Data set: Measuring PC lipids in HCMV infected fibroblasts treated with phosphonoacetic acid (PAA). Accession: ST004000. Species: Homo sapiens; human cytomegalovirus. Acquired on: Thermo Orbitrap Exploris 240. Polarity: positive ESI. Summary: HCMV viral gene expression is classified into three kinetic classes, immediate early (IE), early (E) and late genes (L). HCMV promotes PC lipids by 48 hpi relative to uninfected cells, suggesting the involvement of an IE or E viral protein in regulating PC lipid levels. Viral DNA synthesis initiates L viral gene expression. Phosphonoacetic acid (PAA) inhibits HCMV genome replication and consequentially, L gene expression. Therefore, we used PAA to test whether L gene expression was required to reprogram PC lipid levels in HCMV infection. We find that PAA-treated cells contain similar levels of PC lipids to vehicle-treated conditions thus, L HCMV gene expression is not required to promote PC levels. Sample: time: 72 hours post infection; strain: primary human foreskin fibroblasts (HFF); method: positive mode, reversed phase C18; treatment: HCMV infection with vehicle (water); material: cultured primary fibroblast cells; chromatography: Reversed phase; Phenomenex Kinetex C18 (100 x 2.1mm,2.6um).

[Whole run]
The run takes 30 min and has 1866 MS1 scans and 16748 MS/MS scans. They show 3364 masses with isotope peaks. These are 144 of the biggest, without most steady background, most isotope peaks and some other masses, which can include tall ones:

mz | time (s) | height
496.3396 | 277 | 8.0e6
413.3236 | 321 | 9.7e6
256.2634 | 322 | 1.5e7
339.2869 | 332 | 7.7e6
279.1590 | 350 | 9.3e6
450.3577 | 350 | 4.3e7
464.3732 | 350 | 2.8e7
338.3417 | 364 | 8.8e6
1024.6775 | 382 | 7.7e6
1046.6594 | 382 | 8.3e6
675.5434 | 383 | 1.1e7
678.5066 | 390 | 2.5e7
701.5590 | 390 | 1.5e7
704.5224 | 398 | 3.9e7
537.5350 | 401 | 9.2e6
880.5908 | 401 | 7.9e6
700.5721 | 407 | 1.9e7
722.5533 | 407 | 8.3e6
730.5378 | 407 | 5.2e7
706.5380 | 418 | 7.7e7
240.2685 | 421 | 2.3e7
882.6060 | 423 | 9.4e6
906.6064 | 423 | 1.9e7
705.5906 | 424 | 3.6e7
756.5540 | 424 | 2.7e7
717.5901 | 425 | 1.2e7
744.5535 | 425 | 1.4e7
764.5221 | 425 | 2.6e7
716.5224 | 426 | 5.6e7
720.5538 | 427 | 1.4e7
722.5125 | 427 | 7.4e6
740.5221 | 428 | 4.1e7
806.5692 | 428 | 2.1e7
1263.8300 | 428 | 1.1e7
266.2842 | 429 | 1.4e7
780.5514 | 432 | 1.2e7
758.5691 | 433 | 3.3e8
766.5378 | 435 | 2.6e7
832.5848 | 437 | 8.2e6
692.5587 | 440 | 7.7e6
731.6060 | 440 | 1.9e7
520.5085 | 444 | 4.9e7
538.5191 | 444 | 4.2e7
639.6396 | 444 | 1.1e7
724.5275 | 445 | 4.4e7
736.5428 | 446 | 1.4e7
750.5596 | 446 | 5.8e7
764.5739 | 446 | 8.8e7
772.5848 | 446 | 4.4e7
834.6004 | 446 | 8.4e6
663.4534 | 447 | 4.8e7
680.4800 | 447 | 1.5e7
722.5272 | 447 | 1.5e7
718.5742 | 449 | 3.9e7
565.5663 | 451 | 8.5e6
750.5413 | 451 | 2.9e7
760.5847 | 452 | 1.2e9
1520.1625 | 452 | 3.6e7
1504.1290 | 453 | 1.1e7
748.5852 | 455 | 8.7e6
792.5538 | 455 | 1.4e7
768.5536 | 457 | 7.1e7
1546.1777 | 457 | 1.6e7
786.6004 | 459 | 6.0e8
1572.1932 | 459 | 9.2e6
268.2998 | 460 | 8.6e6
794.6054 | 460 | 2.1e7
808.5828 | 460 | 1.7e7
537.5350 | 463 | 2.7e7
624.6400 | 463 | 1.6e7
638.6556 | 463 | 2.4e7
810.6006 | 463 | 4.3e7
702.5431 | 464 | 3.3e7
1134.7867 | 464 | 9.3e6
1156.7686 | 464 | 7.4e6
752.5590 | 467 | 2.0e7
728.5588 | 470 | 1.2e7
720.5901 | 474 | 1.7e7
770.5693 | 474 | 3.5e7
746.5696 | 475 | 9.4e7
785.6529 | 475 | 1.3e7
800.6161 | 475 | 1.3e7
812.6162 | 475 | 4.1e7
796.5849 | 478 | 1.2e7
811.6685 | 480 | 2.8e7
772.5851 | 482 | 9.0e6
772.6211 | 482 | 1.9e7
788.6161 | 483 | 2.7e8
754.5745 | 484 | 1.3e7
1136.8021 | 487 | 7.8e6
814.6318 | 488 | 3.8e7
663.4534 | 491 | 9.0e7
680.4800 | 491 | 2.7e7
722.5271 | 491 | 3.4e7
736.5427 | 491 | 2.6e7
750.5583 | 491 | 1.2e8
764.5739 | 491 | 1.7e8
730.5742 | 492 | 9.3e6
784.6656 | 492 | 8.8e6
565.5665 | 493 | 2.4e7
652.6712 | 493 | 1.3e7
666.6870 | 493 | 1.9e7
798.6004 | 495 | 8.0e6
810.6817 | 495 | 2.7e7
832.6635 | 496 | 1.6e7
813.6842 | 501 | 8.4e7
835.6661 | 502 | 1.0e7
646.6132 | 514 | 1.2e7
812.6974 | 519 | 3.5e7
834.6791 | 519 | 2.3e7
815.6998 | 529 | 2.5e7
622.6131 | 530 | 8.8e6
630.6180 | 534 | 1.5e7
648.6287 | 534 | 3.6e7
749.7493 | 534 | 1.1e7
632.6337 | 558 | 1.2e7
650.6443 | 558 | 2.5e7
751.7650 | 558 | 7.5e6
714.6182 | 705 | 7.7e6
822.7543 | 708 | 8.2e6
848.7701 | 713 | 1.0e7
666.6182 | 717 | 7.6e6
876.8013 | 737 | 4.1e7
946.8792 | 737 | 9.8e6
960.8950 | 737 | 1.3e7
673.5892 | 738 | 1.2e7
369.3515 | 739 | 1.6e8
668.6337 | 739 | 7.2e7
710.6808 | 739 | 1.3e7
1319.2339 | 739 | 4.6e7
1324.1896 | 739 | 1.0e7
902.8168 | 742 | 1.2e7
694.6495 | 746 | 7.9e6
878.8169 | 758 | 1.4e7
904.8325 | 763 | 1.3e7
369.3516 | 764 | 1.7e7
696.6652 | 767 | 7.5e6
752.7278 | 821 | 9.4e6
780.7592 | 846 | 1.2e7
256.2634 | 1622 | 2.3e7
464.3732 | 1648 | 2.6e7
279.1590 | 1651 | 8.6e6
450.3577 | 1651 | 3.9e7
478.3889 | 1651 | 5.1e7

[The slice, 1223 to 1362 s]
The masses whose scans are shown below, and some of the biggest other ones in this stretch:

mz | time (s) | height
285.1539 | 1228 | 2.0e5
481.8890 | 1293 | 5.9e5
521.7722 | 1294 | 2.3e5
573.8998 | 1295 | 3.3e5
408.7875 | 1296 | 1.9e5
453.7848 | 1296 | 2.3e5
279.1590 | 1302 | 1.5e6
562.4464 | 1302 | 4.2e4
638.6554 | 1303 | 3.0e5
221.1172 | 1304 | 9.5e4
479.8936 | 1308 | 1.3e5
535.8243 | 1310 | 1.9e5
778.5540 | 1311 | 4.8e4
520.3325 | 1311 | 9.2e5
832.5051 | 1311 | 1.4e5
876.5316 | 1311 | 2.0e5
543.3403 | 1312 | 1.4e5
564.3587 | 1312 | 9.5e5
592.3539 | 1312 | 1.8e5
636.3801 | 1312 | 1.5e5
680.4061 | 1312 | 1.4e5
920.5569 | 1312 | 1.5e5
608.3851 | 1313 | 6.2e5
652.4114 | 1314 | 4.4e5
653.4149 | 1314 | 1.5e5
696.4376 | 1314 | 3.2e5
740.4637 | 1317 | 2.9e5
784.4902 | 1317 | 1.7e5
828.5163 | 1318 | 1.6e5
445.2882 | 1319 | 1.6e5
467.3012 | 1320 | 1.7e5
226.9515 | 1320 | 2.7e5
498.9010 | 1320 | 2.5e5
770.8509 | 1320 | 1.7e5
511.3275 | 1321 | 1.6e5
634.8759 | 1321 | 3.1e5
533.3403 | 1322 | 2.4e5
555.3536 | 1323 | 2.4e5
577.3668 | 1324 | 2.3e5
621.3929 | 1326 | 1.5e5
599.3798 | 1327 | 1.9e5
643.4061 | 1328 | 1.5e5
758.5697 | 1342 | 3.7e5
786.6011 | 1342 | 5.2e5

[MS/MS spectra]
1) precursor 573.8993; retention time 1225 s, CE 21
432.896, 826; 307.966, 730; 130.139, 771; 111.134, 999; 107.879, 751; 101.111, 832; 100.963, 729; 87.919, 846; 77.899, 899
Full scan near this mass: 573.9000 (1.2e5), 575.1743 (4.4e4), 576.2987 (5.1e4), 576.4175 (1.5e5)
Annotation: Likely inorganic or metal-containing ion.

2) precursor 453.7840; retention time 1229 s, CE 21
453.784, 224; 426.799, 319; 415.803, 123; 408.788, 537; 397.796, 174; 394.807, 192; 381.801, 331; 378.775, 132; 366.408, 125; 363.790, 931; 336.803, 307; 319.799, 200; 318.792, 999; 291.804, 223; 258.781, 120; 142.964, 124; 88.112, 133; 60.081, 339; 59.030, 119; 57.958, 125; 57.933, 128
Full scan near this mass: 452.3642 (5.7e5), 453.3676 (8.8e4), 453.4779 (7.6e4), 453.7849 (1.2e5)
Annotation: Likely inorganic or metal-containing ion. The spectrum may be mixed.

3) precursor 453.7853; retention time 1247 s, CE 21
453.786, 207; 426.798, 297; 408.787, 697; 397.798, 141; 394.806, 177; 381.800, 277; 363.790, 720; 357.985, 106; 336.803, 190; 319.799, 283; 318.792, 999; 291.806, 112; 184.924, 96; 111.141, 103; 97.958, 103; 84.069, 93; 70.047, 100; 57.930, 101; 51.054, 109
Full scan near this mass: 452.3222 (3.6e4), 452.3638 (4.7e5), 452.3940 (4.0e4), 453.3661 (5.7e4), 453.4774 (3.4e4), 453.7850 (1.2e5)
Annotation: Likely inorganic or metal-containing ion.

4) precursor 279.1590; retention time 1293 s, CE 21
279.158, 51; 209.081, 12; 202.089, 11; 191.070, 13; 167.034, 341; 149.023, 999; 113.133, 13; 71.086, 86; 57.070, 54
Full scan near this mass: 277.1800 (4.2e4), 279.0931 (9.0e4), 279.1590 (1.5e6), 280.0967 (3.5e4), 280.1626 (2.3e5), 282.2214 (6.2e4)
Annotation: Tentatively MEHP, CCCCC(CC)COC(=O)c1ccccc1C(=O)O (C16H22O4, [M+H]+). Likely class: Benzene and substituted derivatives.
Ranked candidates for C16H22O4 [M+H]+:
MEHP, CCCCC(CC)COC(=O)c1ccccc1C(=O)O: 0.67
Octyl hydrogen phthalate, CCCCCCCCOC(=O)c1ccccc1C(=O)O: 0.04
something else: 0.29
Fragment ions:
57.070: C4H9+
71.086: C5H11+
149.023: C8H5O3+
167.034: C8H7O4+
279.158: C16H23O4+ (precursor)

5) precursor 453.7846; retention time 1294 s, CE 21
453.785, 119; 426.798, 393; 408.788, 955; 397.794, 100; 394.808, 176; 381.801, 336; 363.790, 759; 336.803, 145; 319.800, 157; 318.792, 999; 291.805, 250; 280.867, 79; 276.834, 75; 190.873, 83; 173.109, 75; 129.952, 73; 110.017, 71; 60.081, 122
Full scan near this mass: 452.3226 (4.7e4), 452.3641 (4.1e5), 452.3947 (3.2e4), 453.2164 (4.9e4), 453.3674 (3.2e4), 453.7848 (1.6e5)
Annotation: Likely inorganic or metal-containing ion.

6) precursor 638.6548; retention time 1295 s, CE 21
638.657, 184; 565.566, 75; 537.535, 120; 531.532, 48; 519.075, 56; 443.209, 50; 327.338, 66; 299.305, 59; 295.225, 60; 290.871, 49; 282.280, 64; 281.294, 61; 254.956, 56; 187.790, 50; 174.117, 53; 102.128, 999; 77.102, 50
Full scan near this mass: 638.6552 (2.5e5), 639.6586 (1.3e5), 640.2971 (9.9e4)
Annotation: Tentative formulas, best first: C40H84N3O2+ 0.30.

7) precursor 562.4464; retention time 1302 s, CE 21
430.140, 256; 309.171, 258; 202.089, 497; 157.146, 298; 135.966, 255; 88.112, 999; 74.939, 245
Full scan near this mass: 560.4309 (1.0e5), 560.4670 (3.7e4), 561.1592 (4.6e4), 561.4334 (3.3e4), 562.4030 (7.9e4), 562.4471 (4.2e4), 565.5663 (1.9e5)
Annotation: Ion formula probably C34H60NO5+. Another ion of the same compound would help confirm this. The spectrum may be mixed.

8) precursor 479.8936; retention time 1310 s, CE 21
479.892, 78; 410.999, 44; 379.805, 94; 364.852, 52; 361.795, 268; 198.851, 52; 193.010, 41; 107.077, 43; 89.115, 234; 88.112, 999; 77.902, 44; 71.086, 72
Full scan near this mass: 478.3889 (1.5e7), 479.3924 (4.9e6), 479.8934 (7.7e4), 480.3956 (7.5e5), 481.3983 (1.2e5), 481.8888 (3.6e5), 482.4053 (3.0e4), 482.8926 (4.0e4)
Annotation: No confident match or formula. The spectrum may be mixed.

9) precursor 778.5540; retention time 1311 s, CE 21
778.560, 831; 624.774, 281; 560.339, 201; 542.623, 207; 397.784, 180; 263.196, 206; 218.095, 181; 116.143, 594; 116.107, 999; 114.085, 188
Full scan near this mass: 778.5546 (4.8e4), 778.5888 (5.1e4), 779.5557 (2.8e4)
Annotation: Unassigned. The spectrum may be mixed.

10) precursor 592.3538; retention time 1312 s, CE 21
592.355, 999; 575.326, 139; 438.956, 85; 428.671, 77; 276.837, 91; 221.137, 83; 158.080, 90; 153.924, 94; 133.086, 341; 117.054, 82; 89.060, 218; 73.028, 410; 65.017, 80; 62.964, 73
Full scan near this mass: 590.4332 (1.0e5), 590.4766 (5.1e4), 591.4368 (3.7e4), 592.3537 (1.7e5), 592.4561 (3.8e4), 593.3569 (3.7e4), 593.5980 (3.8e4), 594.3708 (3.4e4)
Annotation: C25H54NO14+; most likely C25H50O14 as [M+NH4]+. No structure assigned. Likely class: Carboxylic acids and derivatives. A better scan would help confirm this.
Ranked candidates for C25H50O14 [M+NH4]+:
O=COCCOCCOCCOCCOCCOCCOCCOCCOCCOCCOCCOCCO (in silico): 0.17
COC(=O)COCCOCCOCCOCCOCCOCCOCCOCCOCCOCCOCCO: 0.04
O=C(O)CCOCCOCCOCCOCCOCCOCCOCCOCCOCCOCCOCCO: 0.04
something else: 0.75
Fragment ions:
73.028: C3H5O2+
89.060: C4H9O2+
117.054: C5H9O3+
133.086: C6H13O3+
575.326: C25H51O14+ (loss of NH3)
592.355: C25H54NO14+ (precursor)

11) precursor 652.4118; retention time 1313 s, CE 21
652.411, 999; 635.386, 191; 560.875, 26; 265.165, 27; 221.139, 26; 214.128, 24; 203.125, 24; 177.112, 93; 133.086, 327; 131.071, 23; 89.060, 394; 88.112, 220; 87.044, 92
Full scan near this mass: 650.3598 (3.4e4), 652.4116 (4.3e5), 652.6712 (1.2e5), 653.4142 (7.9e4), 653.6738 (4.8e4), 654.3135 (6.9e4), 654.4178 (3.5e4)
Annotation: The ion is C28H62NO15+. Likely class: Organooxygen compounds.
Fragment ions:
87.044: C4H7O2+
89.060: C4H9O2+
131.071: C6H11O3+
133.086: C6H13O3+
177.112: C8H17O4+
265.165: C12H25O6+
635.386: C28H59O15+ (loss of NH3)
652.411: C28H62NO15+ (precursor)

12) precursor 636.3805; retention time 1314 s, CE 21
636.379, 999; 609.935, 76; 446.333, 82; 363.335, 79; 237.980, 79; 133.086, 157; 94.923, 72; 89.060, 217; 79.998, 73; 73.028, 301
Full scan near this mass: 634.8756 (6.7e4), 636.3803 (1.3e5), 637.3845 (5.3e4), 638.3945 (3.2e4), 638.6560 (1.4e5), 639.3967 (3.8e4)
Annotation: Tentatively O=C(O)CCOCCOCCOCCOCCOCCOCCOCCOCCOCCOCCOCCOCCO (C27H54O15, [M+NH4]+).
Ranked candidates for C27H54O15 [M+NH4]+:
O=C(O)CCOCCOCCOCCOCCOCCOCCOCCOCCOCCOCCOCCOCCO: 0.58
something else: 0.42
Fragment ions:
73.028: C3H5O2+
89.060: C4H9O2+
133.086: C6H13O3+
636.379: C27H58NO15+ (precursor)

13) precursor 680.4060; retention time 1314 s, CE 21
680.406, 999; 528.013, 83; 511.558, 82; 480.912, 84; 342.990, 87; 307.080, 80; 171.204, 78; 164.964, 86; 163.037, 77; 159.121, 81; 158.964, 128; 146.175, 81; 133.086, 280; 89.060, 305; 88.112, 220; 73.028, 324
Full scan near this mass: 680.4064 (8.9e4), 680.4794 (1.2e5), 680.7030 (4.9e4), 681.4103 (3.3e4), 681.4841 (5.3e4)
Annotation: Unassigned. The spectrum may be mixed.

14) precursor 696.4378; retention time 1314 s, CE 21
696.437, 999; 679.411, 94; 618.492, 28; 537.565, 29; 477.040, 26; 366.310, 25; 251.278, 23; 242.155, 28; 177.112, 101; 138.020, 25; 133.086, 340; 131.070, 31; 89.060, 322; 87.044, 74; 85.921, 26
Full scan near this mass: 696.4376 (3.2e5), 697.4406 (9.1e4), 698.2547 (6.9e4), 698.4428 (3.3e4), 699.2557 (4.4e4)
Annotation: [M+NH4]+ of C30H62O16, probably HO-PEG15-OH, OCCOCCOCCOCCOCCOCCOCCOCCOCCOCCOCCOCCOCCOCCOCCO. Likely class: Organooxygen compounds.
Ranked candidates for C30H62O16 [M+NH4]+:
HO-PEG15-OH, OCCOCCOCCOCCOCCOCCOCCOCCOCCOCCOCCOCCOCCOCCOCCO: 0.86
something else: 0.14
Fragment ions:
87.044: C4H7O2+
89.060: C4H9O2+ from *CCOCCO
131.070: C6H11O3+
133.086: C6H13O3+ from *CCOCCOCCO
177.112: C8H17O4+ from *CCOCCOCCOCCO
679.411: C30H63O16+ (loss of NH3)
696.437: C30H66NO16+ (precursor)

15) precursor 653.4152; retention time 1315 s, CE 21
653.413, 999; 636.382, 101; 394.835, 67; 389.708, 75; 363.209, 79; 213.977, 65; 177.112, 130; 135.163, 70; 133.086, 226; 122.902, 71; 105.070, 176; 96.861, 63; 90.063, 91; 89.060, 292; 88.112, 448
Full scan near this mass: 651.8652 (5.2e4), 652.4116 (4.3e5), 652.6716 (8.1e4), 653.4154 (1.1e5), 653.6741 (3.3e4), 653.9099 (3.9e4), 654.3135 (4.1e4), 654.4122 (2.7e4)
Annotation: The ion is C28H62NO15+. Likely class: Organooxygen compounds. The selected precursor is its M+1 isotope peak.

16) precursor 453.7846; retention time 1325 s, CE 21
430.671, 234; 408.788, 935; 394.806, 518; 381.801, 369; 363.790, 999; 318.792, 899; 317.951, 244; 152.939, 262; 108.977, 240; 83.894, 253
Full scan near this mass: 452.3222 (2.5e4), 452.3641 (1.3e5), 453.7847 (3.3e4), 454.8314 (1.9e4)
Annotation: Likely inorganic or metal-containing ion.

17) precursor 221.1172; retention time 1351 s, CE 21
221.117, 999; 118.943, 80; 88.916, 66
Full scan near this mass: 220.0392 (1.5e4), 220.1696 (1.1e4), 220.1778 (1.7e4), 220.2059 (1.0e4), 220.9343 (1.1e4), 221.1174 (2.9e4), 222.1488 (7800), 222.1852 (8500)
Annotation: Ion formula probably C13H17O3+. A better scan would help confirm this.

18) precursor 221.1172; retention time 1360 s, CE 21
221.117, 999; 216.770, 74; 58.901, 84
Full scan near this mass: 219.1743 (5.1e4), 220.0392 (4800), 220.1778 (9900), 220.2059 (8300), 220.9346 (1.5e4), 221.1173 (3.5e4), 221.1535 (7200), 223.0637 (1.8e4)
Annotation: Ion formula probably C13H17O3+. May be an in-source fragment.

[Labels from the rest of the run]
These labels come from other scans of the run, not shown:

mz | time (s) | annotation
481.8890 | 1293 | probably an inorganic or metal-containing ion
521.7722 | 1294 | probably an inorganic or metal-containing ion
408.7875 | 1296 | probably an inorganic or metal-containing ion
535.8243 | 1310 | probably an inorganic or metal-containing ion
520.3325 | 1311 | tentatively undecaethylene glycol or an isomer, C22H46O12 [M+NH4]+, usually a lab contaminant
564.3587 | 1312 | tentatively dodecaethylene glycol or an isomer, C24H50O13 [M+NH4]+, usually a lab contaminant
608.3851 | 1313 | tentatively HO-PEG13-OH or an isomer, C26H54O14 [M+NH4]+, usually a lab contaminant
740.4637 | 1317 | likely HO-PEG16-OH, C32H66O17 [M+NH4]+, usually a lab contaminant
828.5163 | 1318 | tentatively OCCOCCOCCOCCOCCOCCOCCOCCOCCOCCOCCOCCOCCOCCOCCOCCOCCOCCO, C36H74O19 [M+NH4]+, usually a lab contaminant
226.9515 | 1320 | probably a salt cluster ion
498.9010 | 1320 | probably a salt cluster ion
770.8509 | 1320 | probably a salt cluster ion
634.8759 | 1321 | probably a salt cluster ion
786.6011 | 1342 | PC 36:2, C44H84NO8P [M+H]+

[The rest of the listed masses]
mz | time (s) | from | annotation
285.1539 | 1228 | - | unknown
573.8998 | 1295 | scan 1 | probably an inorganic or metal-containing ion
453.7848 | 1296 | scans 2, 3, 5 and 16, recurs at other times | probably an inorganic or metal-containing ion (perhaps background, or a peak's tail)
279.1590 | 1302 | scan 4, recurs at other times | tentatively MEHP, C16H22O4 [M+H]+, usually a lab contaminant (perhaps background, or a peak's tail)
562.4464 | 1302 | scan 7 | tentatively C34H60NO5+ (the spectrum may be mixed)
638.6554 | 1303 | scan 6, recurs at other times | unknown (perhaps background, or a peak's tail)
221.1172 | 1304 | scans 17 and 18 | tentatively C13H17O3+
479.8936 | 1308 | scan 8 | unknown
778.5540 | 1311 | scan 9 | unknown
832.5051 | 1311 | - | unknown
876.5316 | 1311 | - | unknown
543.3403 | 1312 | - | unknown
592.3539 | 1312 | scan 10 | probably C25H50O14 [M+NH4]+
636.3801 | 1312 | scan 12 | tentatively O=C(O)CCOCCOCCOCCOCCOCCOCCOCCOCCOCCOCCOCCOCCO, C27H54O15 [M+NH4]+, usually a lab contaminant
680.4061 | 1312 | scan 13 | unknown
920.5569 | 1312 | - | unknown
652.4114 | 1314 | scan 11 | C28H62NO15+
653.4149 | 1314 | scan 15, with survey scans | probably an isotope peak of 652.4114
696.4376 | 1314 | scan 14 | likely HO-PEG15-OH, C30H62O16 [M+NH4]+, usually a lab contaminant
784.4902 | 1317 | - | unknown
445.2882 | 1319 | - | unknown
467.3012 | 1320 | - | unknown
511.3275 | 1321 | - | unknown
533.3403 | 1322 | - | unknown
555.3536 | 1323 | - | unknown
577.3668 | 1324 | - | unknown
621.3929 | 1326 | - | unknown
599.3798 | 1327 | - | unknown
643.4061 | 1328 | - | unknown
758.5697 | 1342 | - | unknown